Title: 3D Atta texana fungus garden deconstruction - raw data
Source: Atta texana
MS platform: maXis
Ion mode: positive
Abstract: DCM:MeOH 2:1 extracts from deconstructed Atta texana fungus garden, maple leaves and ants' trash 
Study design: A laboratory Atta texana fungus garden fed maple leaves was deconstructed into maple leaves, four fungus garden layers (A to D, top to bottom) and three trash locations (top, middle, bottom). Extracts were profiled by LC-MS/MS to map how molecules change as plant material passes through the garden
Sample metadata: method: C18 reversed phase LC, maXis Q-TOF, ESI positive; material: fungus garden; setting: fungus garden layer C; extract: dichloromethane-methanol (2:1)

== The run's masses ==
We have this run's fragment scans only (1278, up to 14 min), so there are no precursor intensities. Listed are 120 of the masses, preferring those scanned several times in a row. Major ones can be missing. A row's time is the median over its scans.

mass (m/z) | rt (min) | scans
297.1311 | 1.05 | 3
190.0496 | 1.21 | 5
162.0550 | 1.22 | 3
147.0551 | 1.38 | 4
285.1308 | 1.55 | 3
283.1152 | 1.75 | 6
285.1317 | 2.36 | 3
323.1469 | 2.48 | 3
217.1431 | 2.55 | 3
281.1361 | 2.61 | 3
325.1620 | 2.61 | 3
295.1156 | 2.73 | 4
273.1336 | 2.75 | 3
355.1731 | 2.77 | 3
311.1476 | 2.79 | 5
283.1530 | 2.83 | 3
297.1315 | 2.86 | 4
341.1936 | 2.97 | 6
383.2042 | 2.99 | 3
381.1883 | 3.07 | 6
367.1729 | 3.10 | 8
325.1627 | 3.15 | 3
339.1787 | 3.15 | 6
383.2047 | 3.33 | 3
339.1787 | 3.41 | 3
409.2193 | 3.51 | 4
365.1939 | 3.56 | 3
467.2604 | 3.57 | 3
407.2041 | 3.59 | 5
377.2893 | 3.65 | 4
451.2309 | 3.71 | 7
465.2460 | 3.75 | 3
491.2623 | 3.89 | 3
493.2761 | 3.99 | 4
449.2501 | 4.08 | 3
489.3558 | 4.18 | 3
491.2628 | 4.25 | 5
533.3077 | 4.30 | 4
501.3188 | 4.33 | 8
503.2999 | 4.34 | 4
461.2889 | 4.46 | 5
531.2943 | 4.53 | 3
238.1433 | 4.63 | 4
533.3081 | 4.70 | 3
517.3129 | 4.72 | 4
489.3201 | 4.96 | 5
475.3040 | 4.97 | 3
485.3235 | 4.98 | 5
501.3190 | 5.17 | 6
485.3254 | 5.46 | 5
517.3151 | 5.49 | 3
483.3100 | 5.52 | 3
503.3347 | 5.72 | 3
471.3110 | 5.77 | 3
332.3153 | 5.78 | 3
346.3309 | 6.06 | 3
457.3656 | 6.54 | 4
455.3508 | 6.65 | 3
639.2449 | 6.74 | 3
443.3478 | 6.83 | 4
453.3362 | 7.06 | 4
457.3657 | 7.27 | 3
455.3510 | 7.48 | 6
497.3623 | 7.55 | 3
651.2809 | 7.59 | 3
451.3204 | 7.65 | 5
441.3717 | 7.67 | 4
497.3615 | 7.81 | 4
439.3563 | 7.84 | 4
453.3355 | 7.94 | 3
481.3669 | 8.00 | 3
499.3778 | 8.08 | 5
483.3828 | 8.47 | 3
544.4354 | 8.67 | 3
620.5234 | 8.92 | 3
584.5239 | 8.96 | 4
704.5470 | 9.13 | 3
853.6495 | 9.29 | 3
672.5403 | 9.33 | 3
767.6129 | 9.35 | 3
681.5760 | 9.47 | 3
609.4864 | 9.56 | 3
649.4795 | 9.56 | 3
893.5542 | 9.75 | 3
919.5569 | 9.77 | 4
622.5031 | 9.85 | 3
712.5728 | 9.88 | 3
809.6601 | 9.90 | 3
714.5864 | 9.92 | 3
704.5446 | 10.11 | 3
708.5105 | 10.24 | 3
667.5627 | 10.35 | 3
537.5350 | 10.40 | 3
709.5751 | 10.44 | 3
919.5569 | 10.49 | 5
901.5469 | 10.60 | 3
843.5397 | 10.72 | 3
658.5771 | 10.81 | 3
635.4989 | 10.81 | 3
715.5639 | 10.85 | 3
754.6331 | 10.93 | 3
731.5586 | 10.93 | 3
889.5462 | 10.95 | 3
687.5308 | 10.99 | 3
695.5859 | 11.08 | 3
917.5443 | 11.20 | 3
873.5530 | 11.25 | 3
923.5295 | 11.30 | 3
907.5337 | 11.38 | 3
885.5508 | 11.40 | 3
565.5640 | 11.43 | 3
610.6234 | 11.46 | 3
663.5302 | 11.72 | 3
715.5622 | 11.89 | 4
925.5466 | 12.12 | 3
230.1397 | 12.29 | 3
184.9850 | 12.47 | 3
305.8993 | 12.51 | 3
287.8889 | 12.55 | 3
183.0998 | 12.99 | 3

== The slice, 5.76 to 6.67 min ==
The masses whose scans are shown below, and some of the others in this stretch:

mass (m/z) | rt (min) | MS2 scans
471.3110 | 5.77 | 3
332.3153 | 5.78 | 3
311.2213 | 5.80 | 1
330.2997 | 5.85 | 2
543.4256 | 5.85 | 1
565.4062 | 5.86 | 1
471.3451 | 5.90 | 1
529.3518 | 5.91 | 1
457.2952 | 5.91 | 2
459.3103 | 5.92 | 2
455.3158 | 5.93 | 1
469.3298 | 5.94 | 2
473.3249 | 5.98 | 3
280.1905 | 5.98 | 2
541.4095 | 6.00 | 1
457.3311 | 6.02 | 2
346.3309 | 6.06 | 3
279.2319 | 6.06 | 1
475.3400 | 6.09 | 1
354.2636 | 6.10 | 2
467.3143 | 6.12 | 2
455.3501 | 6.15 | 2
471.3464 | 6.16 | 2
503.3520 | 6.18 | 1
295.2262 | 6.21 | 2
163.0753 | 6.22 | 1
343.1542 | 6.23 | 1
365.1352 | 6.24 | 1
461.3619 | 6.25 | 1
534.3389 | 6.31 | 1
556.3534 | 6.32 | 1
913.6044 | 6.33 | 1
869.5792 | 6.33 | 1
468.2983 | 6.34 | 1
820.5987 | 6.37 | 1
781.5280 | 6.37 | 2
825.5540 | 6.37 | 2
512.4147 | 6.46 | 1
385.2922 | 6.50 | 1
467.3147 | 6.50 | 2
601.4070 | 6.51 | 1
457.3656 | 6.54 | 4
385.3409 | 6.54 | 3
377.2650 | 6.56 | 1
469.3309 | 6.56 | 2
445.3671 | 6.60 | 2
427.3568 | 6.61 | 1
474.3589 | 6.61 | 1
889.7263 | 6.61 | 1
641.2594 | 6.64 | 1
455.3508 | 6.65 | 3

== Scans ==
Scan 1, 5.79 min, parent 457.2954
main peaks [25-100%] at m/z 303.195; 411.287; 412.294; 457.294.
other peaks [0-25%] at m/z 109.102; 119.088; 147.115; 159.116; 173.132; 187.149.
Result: Ion formula probably C28H41O5+. This scan alone may not settle the call.

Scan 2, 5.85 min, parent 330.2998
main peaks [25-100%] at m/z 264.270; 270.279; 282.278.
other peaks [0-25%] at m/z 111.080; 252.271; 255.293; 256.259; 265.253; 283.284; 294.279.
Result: The ion is C19H40NO3+.

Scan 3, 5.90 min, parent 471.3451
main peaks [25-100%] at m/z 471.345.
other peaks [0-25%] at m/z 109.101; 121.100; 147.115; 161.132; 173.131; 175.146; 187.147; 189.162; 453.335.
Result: The ion is C30H47O4+. This scan alone may not settle the call.

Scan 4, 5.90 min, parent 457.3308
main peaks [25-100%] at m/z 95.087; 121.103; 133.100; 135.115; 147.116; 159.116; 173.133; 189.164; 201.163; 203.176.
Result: The ion is C29H45O4+.

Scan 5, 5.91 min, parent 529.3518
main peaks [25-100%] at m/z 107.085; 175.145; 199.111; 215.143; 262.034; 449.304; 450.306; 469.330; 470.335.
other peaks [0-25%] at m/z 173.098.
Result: Ion formula probably C32H49O6+.

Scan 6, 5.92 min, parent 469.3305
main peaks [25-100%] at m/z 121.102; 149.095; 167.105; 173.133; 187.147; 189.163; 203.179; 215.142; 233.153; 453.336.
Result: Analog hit: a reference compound | CC(=CCCC(CO)C1CCC2(C)C3=C(CCC12C)C1(C)CCC(=O)C(C)(C)C1CC3)C(=O)O | [M+H]+ | delta -2.0157 | -H2. Likely C30H44O4, observed as [M+H]+. The scaffold is a hypothesis.

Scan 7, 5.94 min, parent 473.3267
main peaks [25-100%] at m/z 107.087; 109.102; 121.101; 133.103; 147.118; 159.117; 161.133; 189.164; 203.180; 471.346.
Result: Ion C29H45O5+, likely [M+H]+ of C29H44O5; structure open.

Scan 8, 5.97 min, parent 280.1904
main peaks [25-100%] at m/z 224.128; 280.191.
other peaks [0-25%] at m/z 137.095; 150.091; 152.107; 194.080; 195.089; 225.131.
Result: Ion C16H26NO3+, likely [M+H]+ of C16H25NO3; structure open.

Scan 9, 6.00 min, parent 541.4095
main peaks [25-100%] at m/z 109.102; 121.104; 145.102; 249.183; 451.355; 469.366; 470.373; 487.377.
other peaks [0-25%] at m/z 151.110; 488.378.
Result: The ion is C31H57O7+.

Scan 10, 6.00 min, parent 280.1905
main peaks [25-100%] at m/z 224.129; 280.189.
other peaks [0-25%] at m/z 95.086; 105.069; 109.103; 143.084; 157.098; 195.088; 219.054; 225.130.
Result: The ion is C16H26NO3+.

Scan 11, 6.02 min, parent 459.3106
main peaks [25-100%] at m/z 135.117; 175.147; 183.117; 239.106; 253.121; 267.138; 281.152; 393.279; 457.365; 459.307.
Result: Ion formula probably C28H43O5+.
Ranked candidates for C28H42O5 [M+H]+: CC(=O)OCC12CCCC(C)(C)C1CCC1(C)C2CC(O)C2(C)C(C=O)C(C(C)=O)=CCC12 (8%); CC(=O)OC1CC2C(C)(CCC3C(C)(C)CCCC32CO)C2CC=C(C(C)=O)C(C=O)C12C (5%); none of these (87%)

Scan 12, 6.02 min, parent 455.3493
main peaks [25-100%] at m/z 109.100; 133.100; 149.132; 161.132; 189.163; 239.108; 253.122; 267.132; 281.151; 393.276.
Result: Low-mass fragments fit 161.132 C12H17+, 149.132 C11H17+, 109.100 C8H13+.

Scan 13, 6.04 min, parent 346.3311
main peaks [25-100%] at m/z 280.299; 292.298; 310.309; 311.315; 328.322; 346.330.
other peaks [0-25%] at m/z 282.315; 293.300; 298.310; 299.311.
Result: Ion C20H44NO3+, likely [M+H]+ of C20H43NO3; structure open.

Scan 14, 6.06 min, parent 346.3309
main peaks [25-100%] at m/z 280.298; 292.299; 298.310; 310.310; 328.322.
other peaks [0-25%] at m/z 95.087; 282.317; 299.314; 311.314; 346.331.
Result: Ion C20H44NO3+, likely [M+H]+ of C20H43NO3; structure open.

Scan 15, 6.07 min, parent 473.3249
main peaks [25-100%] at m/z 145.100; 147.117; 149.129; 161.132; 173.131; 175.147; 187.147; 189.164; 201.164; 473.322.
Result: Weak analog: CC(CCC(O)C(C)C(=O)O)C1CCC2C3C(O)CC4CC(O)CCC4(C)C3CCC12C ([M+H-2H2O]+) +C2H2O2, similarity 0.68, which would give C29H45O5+. Low-mass fragments fit 161.132 C12H17+.

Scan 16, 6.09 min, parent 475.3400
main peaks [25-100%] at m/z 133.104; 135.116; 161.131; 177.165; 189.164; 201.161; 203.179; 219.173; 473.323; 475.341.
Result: Ion formula probably C29H47O5+.

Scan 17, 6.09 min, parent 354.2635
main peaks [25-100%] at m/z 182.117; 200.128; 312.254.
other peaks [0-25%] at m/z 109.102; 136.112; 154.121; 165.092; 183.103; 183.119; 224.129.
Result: The ion is C20H36NO4+.

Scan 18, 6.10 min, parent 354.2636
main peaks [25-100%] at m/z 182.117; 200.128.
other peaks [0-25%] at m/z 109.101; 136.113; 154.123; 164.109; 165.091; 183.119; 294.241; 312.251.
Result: Ion C20H36NO4+, likely [M+H]+ of C20H35NO4; structure open.

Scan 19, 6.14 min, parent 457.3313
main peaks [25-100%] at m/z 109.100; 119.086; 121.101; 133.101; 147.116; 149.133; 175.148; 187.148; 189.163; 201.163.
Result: The ion is C29H45O4+.
Ranked candidates for C29H44O4 [M+H]+: 30-Norhederagenin, C=C1CCC2(C(=O)O)CCC3(C)C(=CCC4C5(C)CCC(O)C(C)(CO)C5CCC43C)C2C1 (14%); none of these (86%)

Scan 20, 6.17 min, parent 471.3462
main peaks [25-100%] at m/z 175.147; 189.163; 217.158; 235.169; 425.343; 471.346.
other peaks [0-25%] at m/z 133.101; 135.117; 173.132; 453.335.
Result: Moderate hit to enoxolone, CC1(C(=O)O)CCC2(C)CCC3(C)C(=CC(=O)C4C5(C)CCC(O)C(C)(C)C5CCC43C)C2C1; C30H46O4 as [M+H]+. The formula is firmer than the structure. Could also be CC1(C(=O)O)CCC2(C)CCC3(C)C(=C2C1)CC(=O)C1C2(C)CCC(O)C(C)(C)C2CCC13C.

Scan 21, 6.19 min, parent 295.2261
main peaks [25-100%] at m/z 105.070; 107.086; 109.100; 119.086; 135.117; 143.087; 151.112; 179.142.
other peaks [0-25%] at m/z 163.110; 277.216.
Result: The ion is C18H31O3+.

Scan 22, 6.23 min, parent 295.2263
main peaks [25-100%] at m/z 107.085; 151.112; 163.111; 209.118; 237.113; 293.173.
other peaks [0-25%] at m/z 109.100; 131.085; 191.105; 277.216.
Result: The ion is C18H31O3+.

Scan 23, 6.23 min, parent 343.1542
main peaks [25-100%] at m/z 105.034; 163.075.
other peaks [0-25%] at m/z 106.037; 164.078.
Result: Tentatively Di(propylene glycol) dibenzoate, CC(COCC(C)OC(=O)c1ccccc1)OC(=O)c1ccccc1 (C20H22O5, [M+H]+).
Ranked candidates for C20H22O5 [M+H]+: Di(propylene glycol) dibenzoate, CC(COCC(C)OC(=O)c1ccccc1)OC(=O)c1ccccc1 (51%); 2-(2-benzoyloxypropoxy)propyl benzoate, CC(COC(=O)c1ccccc1)OCC(C)OC(=O)c1ccccc1 (11%); 3-(3-benzoyloxypropoxy)propyl benzoate, O=C(OCCCOCCCOC(=O)c1ccccc1)c1ccccc1 (7%); 2-(1-benzoyloxypropan-2-yloxy)propyl benzoate, CC(COC(=O)c1ccccc1)OC(C)COC(=O)c1ccccc1 (6%); none of these (25%)

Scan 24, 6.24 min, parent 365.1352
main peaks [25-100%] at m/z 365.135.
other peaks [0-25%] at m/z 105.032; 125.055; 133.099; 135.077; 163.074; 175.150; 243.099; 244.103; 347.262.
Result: Comes out with scan 23, and together they fit one molecule, C20H22O5, as [M+H]+ there and [M+Na]+ here. So this ion is probably C20H22NaO5+.

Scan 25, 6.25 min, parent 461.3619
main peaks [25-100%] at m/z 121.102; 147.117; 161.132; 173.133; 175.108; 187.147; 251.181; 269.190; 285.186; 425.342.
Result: Ion formula probably C29H49O4+.

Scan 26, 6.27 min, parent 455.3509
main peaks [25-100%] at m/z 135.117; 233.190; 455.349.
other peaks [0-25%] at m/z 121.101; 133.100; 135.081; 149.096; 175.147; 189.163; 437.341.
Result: Ion formula probably C30H47O3+.

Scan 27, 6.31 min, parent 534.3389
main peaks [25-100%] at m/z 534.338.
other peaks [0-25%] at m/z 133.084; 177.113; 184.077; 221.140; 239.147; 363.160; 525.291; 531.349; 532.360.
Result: No annotation.

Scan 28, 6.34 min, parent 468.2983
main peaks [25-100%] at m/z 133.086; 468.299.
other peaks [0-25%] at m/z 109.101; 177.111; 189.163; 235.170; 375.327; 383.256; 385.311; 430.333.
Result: Low-mass fragments fit 109.101 C8H13+.

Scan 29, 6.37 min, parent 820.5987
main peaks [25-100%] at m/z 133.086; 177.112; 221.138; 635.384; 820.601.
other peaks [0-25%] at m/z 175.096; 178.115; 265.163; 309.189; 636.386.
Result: Ion C40H86NO15+, likely [M+NH4]+ of C40H82O15; structure open.
Ranked candidates for C40H82O15 [M+NH4]+: CCCCCCCCCCCCOCCOCCOCCOCCOCCOCCOCCOCCOCCOCCOCCOCCOCCOCCO (37%); CCCCCCOCCOCCOCCOCCOCCOCCOCCOCCOCCOCCOCCOCCOCCOCCOCCCCCC (15%); none of these (48%)

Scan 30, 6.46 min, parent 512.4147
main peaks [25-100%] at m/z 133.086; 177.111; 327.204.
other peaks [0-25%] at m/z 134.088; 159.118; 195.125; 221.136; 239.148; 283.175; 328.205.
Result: Ion C26H58NO8+, likely [M+NH4]+ of C26H54O8; structure open.
Ranked candidates for C26H54O8 [M+NH4]+: Dodecylheptaglycol, CCCCCCCCCCCCOCCOCCOCCOCCOCCOCCOCCO (38%); CCCCCCCCCCC(C)OCCOCCOCCOCCOCCOCCOCCO (in silico) (4%); CCCCCCCC(CCCC)OCCOCCOCCOCCOCCOCCOCCO (4%); none of these (54%)

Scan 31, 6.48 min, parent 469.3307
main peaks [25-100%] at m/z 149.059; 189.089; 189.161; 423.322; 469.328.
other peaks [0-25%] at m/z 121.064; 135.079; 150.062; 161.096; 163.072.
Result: The ion is C30H45O4+. This scan alone may not settle the call.

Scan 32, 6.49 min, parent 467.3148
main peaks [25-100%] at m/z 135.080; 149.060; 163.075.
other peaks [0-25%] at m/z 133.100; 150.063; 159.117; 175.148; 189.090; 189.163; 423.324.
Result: The ion is C30H43O4+.

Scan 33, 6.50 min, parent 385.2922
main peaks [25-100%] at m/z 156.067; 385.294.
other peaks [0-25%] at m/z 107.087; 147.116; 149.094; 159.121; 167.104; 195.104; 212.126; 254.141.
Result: Unassigned.

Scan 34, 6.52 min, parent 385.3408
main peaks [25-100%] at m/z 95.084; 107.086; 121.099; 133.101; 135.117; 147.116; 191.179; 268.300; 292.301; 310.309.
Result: Ion formula probably C22H45N2O3+. This scan alone may not settle the call.

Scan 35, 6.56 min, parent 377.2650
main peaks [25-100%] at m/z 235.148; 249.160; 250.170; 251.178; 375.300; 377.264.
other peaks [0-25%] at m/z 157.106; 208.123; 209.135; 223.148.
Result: No confident match or formula.

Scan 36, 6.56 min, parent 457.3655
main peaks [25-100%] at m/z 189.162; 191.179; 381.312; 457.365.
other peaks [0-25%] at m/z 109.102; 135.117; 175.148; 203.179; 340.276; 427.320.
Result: Ion C30H49O3+, likely [M+H]+ of C30H48O3; structure open.

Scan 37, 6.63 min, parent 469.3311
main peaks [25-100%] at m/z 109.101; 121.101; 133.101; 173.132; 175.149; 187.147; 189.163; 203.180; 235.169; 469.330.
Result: The ion is C30H45O4+.

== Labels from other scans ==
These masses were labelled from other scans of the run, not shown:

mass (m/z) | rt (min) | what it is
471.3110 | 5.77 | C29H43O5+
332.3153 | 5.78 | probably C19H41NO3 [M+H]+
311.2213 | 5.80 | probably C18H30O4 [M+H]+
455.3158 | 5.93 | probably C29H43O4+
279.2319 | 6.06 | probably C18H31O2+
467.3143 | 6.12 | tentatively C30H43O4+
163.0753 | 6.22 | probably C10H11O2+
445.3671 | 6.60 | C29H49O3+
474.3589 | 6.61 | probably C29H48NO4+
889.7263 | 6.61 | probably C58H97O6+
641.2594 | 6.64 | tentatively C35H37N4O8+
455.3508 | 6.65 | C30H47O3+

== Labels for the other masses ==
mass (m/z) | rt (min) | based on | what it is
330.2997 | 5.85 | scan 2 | C19H40NO3+
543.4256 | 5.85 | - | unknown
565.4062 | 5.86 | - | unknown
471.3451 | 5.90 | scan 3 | probably C30H47O4+
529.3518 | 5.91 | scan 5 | tentatively C32H49O6+
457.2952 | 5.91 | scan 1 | tentatively C28H41O5+
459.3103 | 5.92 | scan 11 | tentatively C28H43O5+
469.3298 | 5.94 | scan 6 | probably C30H44O4 [M+H]+
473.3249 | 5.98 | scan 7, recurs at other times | probably C29H44O5 [M+H]+ (perhaps background, or a peak's tail)
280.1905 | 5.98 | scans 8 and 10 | probably C16H25NO3 [M+H]+
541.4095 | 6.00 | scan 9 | probably C31H57O7+
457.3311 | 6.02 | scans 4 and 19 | C29H45O4+
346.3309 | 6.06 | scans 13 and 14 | probably C20H43NO3 [M+H]+
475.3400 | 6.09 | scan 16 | tentatively C29H47O5+
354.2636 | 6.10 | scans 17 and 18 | probably C20H35NO4 [M+H]+
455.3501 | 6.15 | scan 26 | tentatively C30H47O3+
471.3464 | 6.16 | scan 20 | tentatively enoxolone or an isomer, C30H46O4 [M+H]+
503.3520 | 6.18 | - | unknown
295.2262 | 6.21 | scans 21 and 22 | C18H31O3+
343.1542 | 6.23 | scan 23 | tentatively Di(propylene glycol) dibenzoate, C20H22O5 [M+H]+, usually a lab contaminant
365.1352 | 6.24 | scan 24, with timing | probably [M+Na]+ of the molecule that gives 343.1542 (tentatively Di(propylene glycol) dibenzoate), usually a lab contaminant
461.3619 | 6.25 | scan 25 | tentatively C29H49O4+
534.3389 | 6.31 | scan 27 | unknown
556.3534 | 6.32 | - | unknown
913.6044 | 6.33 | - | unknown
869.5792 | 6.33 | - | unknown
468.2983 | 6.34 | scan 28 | unknown
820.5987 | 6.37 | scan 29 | probably C40H82O15 [M+NH4]+
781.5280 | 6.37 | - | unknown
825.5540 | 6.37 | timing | probably [M+Na]+ of the molecule that gives 820.5987 (C40H82O15)
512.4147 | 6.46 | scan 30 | probably C26H54O8 [M+NH4]+
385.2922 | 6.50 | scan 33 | unknown
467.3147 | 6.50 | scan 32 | C30H43O4+
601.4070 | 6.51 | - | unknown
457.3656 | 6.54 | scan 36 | probably C30H48O3 [M+H]+
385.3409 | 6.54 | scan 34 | tentatively C22H45N2O3+
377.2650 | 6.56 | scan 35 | unknown
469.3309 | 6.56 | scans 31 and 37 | probably C30H45O4+
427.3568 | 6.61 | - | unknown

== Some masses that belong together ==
- At 6.23 min, 2 masses probably come from one molecule, tentatively Di(propylene glycol) dibenzoate (C20H22O5), usually a lab contaminant: 343.1542 [M+H]+ and 365.1352 [M+Na]+.
- At 6.37 min, 2 masses probably come from one molecule, C40H82O15: 820.5987 [M+NH4]+ and 825.5540 [M+Na]+.